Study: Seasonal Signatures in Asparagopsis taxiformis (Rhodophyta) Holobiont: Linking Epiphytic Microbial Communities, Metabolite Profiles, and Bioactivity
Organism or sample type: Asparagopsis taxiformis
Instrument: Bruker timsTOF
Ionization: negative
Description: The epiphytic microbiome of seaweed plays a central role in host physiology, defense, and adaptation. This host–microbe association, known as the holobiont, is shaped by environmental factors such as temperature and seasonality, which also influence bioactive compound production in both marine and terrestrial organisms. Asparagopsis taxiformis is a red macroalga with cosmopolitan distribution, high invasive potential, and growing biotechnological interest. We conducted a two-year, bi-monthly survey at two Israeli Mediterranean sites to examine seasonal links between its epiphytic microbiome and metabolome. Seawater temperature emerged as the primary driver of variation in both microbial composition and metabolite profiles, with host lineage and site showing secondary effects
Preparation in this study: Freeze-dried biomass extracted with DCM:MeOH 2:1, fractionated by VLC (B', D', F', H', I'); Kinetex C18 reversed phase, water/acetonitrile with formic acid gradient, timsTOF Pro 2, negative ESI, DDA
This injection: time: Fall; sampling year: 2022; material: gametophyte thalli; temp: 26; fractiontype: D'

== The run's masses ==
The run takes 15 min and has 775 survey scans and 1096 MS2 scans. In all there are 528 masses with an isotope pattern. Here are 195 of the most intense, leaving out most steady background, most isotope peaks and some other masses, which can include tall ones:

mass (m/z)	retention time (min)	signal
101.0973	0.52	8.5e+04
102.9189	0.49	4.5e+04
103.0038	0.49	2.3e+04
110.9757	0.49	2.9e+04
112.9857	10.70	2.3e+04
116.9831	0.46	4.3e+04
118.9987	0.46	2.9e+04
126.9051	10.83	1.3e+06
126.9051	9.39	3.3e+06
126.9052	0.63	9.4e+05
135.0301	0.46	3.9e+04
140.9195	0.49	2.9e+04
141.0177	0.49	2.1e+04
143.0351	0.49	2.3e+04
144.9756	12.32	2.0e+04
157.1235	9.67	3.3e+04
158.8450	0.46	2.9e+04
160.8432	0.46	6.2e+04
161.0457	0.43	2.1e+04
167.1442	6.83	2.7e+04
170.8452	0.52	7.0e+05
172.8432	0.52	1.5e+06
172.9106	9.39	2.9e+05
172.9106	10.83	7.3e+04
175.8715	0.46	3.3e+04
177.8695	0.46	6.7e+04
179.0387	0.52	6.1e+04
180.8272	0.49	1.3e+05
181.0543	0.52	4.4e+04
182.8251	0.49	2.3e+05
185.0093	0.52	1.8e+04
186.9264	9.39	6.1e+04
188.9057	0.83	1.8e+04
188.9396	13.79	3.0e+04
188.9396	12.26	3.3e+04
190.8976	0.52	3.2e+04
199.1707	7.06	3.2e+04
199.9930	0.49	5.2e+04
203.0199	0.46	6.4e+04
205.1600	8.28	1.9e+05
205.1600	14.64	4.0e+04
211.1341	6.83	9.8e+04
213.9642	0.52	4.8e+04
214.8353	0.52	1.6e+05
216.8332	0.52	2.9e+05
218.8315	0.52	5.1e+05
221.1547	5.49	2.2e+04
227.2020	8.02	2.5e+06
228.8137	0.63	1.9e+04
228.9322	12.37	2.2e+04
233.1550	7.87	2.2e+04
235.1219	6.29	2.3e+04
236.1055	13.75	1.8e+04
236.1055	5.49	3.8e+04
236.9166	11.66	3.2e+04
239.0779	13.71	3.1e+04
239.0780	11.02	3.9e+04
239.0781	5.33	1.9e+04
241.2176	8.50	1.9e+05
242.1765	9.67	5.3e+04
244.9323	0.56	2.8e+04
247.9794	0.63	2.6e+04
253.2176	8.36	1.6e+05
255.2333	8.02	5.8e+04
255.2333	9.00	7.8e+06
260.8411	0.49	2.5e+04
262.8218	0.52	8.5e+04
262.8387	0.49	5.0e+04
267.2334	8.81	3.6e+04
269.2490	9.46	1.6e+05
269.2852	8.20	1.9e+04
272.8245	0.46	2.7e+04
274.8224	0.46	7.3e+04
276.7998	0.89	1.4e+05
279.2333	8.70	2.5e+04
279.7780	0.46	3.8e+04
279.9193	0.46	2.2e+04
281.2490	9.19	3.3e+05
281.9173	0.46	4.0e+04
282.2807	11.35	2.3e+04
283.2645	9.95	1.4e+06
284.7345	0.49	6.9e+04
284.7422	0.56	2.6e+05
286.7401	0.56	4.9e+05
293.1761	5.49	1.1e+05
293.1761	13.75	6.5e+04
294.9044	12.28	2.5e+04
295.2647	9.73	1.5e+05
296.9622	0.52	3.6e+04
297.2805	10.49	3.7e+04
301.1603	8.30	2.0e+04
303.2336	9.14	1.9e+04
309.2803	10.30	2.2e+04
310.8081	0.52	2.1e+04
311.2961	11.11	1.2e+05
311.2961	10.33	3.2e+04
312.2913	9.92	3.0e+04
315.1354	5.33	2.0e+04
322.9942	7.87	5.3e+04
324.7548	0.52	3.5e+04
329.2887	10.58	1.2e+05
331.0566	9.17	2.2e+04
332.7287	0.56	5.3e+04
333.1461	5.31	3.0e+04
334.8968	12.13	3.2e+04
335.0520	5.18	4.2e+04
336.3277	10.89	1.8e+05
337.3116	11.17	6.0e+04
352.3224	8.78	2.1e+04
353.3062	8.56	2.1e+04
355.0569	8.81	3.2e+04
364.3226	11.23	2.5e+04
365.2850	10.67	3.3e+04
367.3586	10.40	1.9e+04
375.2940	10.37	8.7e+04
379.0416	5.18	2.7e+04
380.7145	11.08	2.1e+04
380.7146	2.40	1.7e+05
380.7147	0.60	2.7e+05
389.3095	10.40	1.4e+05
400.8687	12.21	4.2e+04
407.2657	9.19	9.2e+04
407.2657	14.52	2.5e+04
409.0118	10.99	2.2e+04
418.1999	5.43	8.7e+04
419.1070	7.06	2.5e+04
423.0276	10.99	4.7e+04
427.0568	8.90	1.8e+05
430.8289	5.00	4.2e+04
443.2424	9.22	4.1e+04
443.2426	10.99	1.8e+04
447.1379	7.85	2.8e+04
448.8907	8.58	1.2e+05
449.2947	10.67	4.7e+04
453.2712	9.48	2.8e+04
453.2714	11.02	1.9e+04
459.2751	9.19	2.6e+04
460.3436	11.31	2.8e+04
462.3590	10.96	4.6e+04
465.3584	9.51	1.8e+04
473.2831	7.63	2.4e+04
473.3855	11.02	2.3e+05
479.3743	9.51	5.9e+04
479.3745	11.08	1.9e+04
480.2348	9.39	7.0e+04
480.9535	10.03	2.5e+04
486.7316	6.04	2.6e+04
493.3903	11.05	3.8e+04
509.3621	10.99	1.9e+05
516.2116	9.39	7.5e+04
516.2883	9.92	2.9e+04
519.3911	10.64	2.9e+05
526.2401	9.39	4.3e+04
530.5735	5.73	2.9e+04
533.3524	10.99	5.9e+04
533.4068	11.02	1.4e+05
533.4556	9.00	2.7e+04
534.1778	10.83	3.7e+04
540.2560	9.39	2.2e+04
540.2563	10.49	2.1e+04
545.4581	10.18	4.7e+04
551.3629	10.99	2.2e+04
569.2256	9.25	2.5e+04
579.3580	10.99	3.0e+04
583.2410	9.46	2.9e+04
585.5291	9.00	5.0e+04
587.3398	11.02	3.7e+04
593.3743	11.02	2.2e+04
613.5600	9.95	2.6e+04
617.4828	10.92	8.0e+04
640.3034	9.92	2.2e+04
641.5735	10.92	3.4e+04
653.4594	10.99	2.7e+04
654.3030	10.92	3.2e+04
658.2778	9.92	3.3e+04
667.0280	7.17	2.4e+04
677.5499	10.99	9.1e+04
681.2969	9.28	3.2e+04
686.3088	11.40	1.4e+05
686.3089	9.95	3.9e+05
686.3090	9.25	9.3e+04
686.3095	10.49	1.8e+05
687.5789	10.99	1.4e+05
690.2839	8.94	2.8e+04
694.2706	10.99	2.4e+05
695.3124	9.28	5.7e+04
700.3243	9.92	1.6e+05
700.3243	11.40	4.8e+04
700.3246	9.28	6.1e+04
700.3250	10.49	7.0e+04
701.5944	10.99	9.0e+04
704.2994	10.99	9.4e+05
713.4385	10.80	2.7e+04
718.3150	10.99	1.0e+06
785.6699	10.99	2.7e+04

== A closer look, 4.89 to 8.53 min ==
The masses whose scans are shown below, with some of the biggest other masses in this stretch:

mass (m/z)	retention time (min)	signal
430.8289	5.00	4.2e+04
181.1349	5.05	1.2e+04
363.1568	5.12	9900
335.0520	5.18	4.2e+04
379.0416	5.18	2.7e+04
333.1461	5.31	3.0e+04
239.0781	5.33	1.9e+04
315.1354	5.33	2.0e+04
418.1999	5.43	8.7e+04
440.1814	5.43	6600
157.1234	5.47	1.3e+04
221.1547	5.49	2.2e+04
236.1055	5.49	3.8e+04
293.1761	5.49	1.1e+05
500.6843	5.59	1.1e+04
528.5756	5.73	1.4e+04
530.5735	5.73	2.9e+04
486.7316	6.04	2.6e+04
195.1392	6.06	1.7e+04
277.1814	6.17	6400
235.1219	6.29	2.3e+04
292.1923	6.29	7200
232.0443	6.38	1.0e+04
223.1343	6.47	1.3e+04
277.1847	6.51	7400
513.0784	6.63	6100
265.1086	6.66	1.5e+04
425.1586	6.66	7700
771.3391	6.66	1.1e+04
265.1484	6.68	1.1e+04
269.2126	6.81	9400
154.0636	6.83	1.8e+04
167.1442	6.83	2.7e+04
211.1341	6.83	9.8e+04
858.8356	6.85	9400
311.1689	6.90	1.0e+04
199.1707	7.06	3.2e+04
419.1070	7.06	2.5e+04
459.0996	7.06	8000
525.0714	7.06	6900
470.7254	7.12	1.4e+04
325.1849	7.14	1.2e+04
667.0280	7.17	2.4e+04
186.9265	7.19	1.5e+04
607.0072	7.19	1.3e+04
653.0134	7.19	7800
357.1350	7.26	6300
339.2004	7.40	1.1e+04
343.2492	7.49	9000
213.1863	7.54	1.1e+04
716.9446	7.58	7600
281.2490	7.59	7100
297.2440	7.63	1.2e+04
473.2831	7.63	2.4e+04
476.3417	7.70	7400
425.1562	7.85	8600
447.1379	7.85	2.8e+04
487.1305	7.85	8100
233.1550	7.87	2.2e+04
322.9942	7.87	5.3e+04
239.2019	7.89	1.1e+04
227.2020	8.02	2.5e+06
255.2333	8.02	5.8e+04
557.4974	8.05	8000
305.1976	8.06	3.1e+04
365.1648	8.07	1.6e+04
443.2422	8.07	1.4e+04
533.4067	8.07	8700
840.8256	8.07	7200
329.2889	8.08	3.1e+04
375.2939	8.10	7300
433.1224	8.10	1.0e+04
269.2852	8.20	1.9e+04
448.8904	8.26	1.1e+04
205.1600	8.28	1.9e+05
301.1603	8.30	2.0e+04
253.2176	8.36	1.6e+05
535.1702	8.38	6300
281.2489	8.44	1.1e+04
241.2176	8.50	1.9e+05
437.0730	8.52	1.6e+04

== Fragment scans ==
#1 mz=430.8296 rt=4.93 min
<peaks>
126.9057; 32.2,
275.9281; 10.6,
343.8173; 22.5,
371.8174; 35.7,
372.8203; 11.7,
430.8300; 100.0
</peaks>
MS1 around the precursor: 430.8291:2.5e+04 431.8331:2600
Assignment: Reads as inorganic or metal-containing ion. (p = 0.80)

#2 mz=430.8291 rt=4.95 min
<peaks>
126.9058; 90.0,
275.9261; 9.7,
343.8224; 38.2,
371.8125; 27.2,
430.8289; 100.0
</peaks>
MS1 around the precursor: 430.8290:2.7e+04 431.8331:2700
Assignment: Reads as inorganic or metal-containing ion. (p = 0.80)

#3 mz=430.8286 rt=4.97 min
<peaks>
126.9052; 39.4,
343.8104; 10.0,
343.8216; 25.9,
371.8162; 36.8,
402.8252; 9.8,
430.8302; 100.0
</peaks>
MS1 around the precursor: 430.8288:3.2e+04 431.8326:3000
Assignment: Reads as inorganic or metal-containing ion. (p = 0.80)

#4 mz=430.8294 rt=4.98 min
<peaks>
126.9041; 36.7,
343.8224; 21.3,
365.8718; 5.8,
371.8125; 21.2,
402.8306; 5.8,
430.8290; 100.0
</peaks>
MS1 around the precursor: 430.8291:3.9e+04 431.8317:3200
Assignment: Reads as inorganic or metal-containing ion. (p = 0.80)

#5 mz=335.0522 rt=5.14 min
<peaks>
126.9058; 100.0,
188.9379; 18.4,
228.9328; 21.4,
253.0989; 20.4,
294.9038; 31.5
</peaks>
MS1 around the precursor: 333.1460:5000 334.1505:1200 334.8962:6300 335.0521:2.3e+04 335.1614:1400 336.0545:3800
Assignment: Reads as inorganic or metal-containing ion. (p = 0.80)

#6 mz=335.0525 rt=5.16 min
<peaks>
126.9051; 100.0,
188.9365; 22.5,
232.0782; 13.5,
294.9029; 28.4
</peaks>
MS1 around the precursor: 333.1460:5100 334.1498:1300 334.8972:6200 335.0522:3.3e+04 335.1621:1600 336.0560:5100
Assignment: Reads as inorganic or metal-containing ion. (p = 0.80)

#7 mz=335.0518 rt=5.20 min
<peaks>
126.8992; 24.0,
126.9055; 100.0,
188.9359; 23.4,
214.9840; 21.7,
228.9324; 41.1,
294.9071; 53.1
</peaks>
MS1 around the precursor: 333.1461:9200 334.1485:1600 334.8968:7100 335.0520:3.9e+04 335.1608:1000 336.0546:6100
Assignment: Reads as inorganic or metal-containing ion. A better scan would help confirm this. (p = 0.78)

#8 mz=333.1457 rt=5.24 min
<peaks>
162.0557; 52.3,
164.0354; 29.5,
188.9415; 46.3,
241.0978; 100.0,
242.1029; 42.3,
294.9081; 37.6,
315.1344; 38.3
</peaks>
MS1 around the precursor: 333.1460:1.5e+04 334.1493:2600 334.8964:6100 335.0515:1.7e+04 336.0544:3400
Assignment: Best ion formula, uncertain: C17H21N2O5-. (p = 0.73).
Peaks: 162.0557 = C9H8NO2-; 164.0354 = C8H6NO3-; 241.0978 = C14H13N2O2- (loss of C3H8O3); 315.1344 = C17H19N2O4- (loss of H2O)

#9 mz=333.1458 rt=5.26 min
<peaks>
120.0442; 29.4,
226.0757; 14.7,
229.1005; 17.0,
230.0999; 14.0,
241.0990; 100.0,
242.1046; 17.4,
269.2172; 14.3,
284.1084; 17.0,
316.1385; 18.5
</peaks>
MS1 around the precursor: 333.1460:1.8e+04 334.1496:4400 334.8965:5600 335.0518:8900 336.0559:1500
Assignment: Best ion formula, uncertain: C17H21N2O5-. A better scan would help confirm this.

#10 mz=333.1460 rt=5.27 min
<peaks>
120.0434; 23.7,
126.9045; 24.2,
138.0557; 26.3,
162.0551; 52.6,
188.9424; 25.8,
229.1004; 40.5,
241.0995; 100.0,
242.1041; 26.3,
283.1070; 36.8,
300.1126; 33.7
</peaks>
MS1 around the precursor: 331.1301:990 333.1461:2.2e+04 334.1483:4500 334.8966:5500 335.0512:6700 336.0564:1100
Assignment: Best ion formula, uncertain: C17H21N2O5-. A better scan would help confirm this.

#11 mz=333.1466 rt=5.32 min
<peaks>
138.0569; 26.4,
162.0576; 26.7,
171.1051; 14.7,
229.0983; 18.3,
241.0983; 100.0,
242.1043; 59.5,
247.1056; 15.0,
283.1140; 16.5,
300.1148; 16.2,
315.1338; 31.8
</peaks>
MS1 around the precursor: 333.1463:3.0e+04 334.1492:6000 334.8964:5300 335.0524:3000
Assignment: Best ion formula, uncertain: C17H21N2O5-. A better scan would help confirm this. (p = 0.72).
Peaks: 138.0569 = C7H8NO2-; 171.1051 = C12H13N-•; 229.0983 = C13H13N2O2-; 241.0983 = C14H13N2O2- (loss of C3H8O3); 242.1043 = C11H16NO5- (loss of C6H5N)

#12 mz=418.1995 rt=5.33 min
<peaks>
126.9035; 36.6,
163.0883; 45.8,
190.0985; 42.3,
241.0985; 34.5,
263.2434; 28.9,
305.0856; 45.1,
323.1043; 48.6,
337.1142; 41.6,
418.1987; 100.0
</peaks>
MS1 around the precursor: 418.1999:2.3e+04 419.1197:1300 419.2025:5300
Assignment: Ion C22H24N7O2-, likely [M-H]- of C22H25N7O2; structure open. A better scan would help confirm this. (p = 0.71).
Candidates for C22H25N7O2 [M-H]-, with the chance of each: Cn1cc(-c2[nH]c3cc(NC(=O)C(N)C4CCCCC4)cc4c3c2C=NNC4=O)cn1 28%; other 72%
Peaks: 163.0883 = C9H11N2O-; 190.0985 = C10H12N3O-; 241.0985 = C14H13N2O2-; 323.1043 = C19H11N6-; 418.1987 = precursor

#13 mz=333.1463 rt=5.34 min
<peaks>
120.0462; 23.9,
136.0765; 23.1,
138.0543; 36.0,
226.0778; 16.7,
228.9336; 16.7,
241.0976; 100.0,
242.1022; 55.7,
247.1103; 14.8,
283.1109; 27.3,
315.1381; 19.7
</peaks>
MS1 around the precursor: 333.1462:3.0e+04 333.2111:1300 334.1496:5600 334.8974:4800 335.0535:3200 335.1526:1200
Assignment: Best ion formula, uncertain: C17H21N2O5-. A better scan would help confirm this. (p = 0.72).
Peaks: 120.0462 = C7H6NO-; 136.0765 = C8H10NO-; 241.0976 = C14H13N2O2- (loss of C3H8O3)

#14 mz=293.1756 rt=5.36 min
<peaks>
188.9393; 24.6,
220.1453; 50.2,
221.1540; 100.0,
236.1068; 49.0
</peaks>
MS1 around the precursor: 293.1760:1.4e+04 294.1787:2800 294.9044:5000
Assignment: Composition C17H25O4-; not identified further. A better scan would help confirm this.

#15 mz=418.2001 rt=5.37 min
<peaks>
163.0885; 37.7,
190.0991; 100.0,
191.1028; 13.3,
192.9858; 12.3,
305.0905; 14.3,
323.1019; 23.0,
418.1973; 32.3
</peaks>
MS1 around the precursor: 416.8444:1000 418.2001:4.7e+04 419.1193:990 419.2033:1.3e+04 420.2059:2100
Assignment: Ion C22H24N7O2-, likely [M-H]- of C22H25N7O2; structure open. A better scan would help confirm this. (p = 0.71).
Candidates for C22H25N7O2 [M-H]-, with the chance of each: Cn1cc(-c2[nH]c3cc(NC(=O)C(N)C4CCCCC4)cc4c3c2C=NNC4=O)cn1 28%; other 72%
Peaks: 163.0885 = C9H11N2O-; 190.0991 = C10H12N3O-; 418.1973 = precursor

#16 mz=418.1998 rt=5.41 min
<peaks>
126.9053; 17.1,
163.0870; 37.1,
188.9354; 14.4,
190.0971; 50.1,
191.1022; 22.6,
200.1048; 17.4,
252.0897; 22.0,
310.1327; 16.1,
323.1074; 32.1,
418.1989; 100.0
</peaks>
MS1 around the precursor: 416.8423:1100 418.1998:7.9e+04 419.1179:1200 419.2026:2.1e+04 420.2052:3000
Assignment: Best ion formula, uncertain: C22H24N7O2-. A better scan would help confirm this. (p = 0.83).
Candidates for C22H25N7O2 [M-H]-, with the chance of each: Cn1cc(-c2[nH]c3cc(NC(=O)C(N)C4CCCCC4)cc4c3c2C=NNC4=O)cn1 24%; Cc1n[nH]c(C)c1Cc1c(C(=O)N2CCC(c3ccnc4ccnn34)CC2)noc1C 3%; other 73%
Peaks: 163.0870 = C9H11N2O-; 190.0971 = C8H10N6-•; 252.0897 = C13H10N5O-; 418.1989 = precursor

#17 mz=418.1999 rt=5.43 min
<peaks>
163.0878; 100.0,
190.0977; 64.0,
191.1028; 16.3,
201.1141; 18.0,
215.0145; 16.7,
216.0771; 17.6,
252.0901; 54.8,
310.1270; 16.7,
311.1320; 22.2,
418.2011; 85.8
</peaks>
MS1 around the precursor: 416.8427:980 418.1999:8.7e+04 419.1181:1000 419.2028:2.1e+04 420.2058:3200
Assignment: Ion C22H24N7O2-, likely [M-H]- of C22H25N7O2; structure open. (p = 0.73).
Peaks: 163.0878 = C9H11N2O-; 201.1141 = C11H13N4-; 216.0771 = C11H10N3O2-; 252.0901 = C13H10N5O-; 418.2011 = precursor

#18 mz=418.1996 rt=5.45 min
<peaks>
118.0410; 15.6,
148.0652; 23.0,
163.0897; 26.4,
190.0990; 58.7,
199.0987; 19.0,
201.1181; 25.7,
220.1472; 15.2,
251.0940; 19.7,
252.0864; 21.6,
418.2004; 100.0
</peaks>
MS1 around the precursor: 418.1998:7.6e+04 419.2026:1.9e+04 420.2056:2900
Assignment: Best ion formula, uncertain: C22H24N7O2-. A better scan would help confirm this. (p = 0.83).
Candidates for C22H25N7O2 [M-H]-, with the chance of each: Cn1cc(-c2[nH]c3cc(NC(=O)C(N)C4CCCCC4)cc4c3c2C=NNC4=O)cn1 24%; Cc1n[nH]c(C)c1Cc1c(C(=O)N2CCC(c3ccnc4ccnn34)CC2)noc1C 3%; other 73%
Peaks: 118.0410 = C6H4N3-; 148.0652 = C8H8N2O-•; 190.0990 = C10H12N3O-; 199.0987 = C11H11N4-; 220.1472 = C14H20O2-•; 251.0940 = C14H11N4O-; 418.2004 = precursor

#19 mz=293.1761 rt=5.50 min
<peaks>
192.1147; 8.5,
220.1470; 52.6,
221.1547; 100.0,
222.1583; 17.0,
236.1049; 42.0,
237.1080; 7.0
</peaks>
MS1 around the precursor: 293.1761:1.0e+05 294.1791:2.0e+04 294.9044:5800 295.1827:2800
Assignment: [M-H]- of C17H26O4; a weak lead is CC(C)(C)C1=CC(O)(CCC(=O)O)C=C(C(C)(C)C)C1=O or something close to it. (p = 0.51).
Candidates for C17H26O4 [M-H]-, with the chance of each: CC(C)(C)C1=CC(O)(CCC(=O)O)C=C(C(C)(C)C)C1=O 44%; 2-(3,5-ditert-butyl-4-hydroxyphenoxy)propanoic acid, CC(Oc1cc(C(C)(C)C)c(O)c(C(C)(C)C)c1)C(=O)O 10%; other 46%
Peaks: 220.1470 = C14H20O2-•; 221.1547 = C14H21O2- (loss of C3H4O2); 236.1049 = C13H16O4-•

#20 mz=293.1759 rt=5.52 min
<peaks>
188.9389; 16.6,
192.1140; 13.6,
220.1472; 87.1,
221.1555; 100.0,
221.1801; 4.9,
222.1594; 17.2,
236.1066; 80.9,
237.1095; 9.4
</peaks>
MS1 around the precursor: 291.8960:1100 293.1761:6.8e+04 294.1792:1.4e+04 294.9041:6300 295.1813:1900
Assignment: [M-H]- of C17H26O4; a weak lead is CC(C)(C)C1=CC(O)(CCC(=O)O)C=C(C(C)(C)C)C1=O or something close to it. (p = 0.51).
Candidates for C17H26O4 [M-H]-, with the chance of each: CC(C)(C)C1=CC(O)(CCC(=O)O)C=C(C(C)(C)C)C1=O 44%; 2-(3,5-ditert-butyl-4-hydroxyphenoxy)propanoic acid, CC(Oc1cc(C(C)(C)C)c(O)c(C(C)(C)C)c1)C(=O)O 10%; other 46%
Peaks: 220.1472 = C14H20O2-•; 221.1555 = C14H21O2- (loss of C3H4O2)

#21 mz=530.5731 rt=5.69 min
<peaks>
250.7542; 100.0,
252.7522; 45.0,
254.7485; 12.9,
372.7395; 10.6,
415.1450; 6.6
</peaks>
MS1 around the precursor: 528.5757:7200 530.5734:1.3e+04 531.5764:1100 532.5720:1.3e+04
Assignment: Reads as inorganic or metal-containing ion. (p = 0.80)

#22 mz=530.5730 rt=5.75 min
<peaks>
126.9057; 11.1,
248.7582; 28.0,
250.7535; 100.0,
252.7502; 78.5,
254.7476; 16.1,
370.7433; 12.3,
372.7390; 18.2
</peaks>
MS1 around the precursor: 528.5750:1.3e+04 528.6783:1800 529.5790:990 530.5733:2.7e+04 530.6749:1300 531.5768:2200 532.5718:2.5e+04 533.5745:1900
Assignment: Reads as inorganic or metal-containing ion. (p = 0.80)

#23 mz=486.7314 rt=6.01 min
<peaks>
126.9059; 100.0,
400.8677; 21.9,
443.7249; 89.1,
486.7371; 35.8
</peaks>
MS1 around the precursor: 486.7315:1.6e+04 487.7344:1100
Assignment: Reads as inorganic or metal-containing ion. (p = 0.80)

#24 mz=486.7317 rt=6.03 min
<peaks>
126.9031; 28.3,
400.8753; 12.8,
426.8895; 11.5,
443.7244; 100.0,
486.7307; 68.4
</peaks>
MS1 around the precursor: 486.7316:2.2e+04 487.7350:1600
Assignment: Reads as inorganic or metal-containing ion. (p = 0.80)

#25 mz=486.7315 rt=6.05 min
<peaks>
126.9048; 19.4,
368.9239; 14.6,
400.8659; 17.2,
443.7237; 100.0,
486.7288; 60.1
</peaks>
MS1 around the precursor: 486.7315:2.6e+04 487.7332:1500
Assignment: Reads as inorganic or metal-containing ion. A better scan would help confirm this. (p = 0.78)

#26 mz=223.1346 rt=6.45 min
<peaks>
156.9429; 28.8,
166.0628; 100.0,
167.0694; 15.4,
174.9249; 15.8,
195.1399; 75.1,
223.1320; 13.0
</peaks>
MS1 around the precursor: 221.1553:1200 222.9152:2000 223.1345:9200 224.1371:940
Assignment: Ion C13H19O3-, likely [M-H]- of C13H20O3; structure open. (p = 0.97).
Peaks: 166.0628 = C9H10O3-•; 195.1399 = C12H19O2- (loss of CO); 223.1320 = precursor

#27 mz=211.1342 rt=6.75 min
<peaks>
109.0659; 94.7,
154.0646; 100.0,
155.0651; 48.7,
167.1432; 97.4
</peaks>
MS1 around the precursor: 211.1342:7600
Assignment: Composition C12H19O3-; not identified further. A better scan would help confirm this. (p = 0.94).
Peaks: 109.0659 = C7H9O-; 154.0646 = C8H10O3-•; 167.1432 = C11H19O- (loss of CO2)

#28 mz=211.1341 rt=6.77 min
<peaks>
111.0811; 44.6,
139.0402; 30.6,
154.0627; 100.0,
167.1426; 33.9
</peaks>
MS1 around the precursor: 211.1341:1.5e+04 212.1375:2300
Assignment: Ion C12H19O3-, likely [M-H]- of C12H20O3; structure open. A better scan would help confirm this. (p = 0.84).
Candidates for C12H20O3 [M-H]-, with the chance of each: CC1CCC2(O)C1CCC(C)C2C(=O)O 7%; other 93%
Peaks: 111.0811 = C7H11O-; 139.0402 = C7H7O3- (loss of C5H12); 154.0627 = C8H10O3-•

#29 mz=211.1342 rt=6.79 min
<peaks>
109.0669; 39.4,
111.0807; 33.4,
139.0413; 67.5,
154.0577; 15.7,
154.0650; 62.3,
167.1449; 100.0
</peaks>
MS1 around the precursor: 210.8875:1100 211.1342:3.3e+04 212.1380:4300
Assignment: Ion C12H19O3-, likely [M-H]- of C12H20O3; structure open. A better scan would help confirm this. (p = 0.78).
Peaks: 109.0669 = C7H9O-; 111.0807 = C7H11O-; 167.1449 = C11H19O- (loss of CO2)

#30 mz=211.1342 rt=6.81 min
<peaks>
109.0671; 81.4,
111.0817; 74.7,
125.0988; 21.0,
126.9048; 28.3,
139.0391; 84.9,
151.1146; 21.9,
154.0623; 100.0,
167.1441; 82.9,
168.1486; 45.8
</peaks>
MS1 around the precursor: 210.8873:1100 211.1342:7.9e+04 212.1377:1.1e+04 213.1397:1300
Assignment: Composition C12H19O3-; not identified further. A better scan would help confirm this.

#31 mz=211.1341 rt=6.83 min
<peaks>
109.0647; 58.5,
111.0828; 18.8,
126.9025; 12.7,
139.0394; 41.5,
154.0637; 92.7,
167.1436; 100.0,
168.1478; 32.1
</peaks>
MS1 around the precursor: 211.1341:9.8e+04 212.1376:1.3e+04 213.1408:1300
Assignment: Ion C12H19O3-, likely [M-H]- of C12H20O3; structure open. (p = 0.98).
Candidates for C12H20O3 [M-H]-, with the chance of each: 2-tert-butyl-5,5-dimethyl-4-oxohex-2-enoic acid, CC(C)(C)C(=O)C=C(C(=O)O)C(C)(C)C 6%; 3,3-bis(2-methylpropyl)oxolane-2,5-dione, CC(C)CC1(CC(C)C)CC(=O)OC1=O 6%; 3,5-ditert-butyl-5-hydroxyfuran-2-one, CC(C)(C)C1=CC(O)(C(C)(C)C)OC1=O 6%; 3,4-ditert-butyloxolane-2,5-dione, CC(C)(C)C1C(=O)OC(=O)C1C(C)(C)C 3%; other 79%
Peaks: 139.0394 = C7H7O3- (loss of C5H12); 154.0637 = C8H10O3-•; 167.1436 = C11H19O- (loss of CO2)

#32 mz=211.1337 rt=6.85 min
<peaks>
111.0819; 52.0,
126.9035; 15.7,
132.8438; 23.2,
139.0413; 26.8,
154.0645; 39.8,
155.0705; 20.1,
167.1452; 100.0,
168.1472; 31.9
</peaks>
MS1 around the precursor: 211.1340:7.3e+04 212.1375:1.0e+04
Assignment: Ion C12H19O3-, likely [M-H]- of C12H20O3; structure open. A better scan would help confirm this. (p = 0.79).
Peaks: 111.0819 = C7H11O-; 154.0645 = C8H10O3-•; 155.0705 = C8H11O3- (loss of C4H8); 167.1452 = C11H19O- (loss of CO2)

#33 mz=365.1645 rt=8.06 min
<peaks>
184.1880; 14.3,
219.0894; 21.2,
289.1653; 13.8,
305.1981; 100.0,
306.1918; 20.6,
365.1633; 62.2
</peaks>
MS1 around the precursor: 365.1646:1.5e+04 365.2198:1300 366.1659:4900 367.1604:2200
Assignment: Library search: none. Tentative formulas, best first: C16H29O7S-, score 0.19.

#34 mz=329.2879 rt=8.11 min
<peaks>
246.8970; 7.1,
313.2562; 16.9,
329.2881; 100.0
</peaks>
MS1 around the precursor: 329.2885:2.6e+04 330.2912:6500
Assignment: Composition C20H39O3-; not identified further. What was isolated is the M+2 isotope of that ion.

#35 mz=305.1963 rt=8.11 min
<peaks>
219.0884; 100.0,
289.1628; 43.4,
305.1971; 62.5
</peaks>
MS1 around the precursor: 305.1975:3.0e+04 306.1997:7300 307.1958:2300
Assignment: Best ion formula, uncertain: C15H29O6-. A better scan would help confirm this. (p = 0.79).
Peaks: 219.0884 = C9H15O6- (loss of C6H14); 305.1971 = precursor

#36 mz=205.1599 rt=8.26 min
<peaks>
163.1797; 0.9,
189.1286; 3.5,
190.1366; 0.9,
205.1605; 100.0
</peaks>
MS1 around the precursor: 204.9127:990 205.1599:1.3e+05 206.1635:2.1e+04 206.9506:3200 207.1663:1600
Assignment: [M-H]- of C14H22O; a weak lead is 2,4-di-tert-Butylphenol, CC(C)(C)c1ccc(O)c(C(C)(C)C)c1 or something close to it. (p = 0.53).
Candidates for C14H22O [M-H]-, with the chance of each: 2,4-di-tert-Butylphenol, CC(C)(C)c1ccc(O)c(C(C)(C)C)c1 43%; 2,6-Di-tert-butylphenol, CC(C)(C)c1cccc(C(C)(C)C)c1O 35%; 2,5-Di-tert-butylphenol, CC(C)(C)c1ccc(C(C)(C)C)c(O)c1 9%; other 13%
Peaks: 189.1286 = C13H17O- (loss of CH4); 190.1366 = C13H18O-•; 205.1605 = precursor

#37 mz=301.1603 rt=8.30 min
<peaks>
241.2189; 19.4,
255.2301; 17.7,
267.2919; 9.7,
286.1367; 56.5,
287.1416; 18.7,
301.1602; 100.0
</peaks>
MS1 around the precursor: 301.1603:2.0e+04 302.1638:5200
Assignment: Best ion formula, uncertain: C22H21O-. A better scan would help confirm this.

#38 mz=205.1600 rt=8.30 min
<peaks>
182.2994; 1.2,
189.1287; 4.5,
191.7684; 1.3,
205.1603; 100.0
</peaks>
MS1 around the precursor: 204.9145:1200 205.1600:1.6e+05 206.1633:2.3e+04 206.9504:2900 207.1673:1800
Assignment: Ion C14H21O-, likely [M-H]- of C14H22O; structure open. (p = 0.96).
Candidates for C14H22O [M-H]-, with the chance of each: 2,4-di-tert-Butylphenol, CC(C)(C)c1ccc(O)c(C(C)(C)C)c1 10%; 2,6-Di-tert-butylphenol, CC(C)(C)c1cccc(C(C)(C)C)c1O 7%; 2,5-Di-tert-butylphenol, CC(C)(C)c1ccc(C(C)(C)C)c(O)c1 6%; 3,5-Di-tert-butylphenol, CC(C)(C)c1cc(O)cc(C(C)(C)C)c1 4%; other 73%
Peaks: 189.1287 = C13H17O- (loss of CH4); 205.1603 = precursor

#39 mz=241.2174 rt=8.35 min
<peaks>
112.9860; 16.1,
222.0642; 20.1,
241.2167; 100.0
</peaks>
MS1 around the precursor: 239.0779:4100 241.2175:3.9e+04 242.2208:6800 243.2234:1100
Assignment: Best ion formula, uncertain: C15H29O2-.

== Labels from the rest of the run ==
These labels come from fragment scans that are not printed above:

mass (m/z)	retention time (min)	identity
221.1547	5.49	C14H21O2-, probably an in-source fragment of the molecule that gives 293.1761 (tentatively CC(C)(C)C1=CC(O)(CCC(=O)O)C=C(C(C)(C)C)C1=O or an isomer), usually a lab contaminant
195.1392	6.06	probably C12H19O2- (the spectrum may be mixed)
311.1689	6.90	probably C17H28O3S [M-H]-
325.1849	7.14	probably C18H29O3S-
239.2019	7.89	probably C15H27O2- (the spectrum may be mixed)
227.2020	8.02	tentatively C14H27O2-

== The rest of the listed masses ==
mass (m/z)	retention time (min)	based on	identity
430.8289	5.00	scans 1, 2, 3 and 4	probably an inorganic or metal-containing ion
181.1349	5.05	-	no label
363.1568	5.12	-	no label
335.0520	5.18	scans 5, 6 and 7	probably an inorganic or metal-containing ion
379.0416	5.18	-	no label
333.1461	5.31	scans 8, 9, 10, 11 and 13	tentatively C17H21N2O5-
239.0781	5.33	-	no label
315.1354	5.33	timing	probably an in-source fragment of the molecule that gives 333.1461 (tentatively C17H21N2O5-)
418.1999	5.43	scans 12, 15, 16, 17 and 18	probably C22H25N7O2 [M-H]-
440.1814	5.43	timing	probably [M+Na-2H]- of the molecule that gives 418.1999 (C22H25N7O2)
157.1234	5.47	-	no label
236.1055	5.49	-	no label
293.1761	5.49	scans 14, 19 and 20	tentatively CC(C)(C)C1=CC(O)(CCC(=O)O)C=C(C(C)(C)C)C1=O or an isomer, C17H26O4 [M-H]-, usually a lab contaminant
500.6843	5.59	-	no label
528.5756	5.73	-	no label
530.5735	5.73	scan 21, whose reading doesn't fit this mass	no label
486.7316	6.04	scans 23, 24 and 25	probably an inorganic or metal-containing ion
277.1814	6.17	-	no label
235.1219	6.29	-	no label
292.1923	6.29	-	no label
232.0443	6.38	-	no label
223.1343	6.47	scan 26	probably C13H20O3 [M-H]-
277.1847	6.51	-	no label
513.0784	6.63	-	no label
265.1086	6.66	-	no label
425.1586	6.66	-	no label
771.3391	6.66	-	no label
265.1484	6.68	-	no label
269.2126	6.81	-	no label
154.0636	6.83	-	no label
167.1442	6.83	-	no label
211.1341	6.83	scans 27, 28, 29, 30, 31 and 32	probably C12H20O3 [M-H]-
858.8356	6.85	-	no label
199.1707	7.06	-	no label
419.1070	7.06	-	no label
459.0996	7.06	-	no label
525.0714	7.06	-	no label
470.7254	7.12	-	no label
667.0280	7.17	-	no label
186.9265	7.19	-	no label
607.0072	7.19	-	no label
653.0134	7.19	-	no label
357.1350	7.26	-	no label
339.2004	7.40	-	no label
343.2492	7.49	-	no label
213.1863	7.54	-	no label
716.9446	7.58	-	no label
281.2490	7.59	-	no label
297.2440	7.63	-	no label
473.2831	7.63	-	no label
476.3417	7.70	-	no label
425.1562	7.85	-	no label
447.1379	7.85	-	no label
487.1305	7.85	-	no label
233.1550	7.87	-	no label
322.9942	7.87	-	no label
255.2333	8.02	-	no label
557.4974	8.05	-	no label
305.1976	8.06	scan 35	tentatively C15H29O6-
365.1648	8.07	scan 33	no label
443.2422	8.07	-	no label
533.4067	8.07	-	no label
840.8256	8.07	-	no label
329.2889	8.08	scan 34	perhaps an isotope peak of C20H39O3-
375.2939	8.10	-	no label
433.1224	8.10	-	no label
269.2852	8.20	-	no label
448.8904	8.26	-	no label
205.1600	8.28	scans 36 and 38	tentatively 2,4-di-tert-Butylphenol or an isomer, C14H22O [M-H]-, usually a lab contaminant
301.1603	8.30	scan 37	tentatively C22H21O-
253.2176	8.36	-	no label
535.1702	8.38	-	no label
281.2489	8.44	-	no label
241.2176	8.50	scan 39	tentatively C15H29O2-
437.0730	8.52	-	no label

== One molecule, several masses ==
- At 5.43 min, 2 masses probably come from one molecule, C22H25N7O2: 418.1999 [M-H]- and 440.1814 [M+Na-2H]-.
- At 5.49 min, 2 masses probably come from one molecule, tentatively CC(C)(C)C1=CC(O)(CCC(=O)O)C=C(C(C)(C)C)C1=O or an isomer (C17H26O4), usually a lab contaminant: 293.1761 [M-H]- and 221.1547 fragment.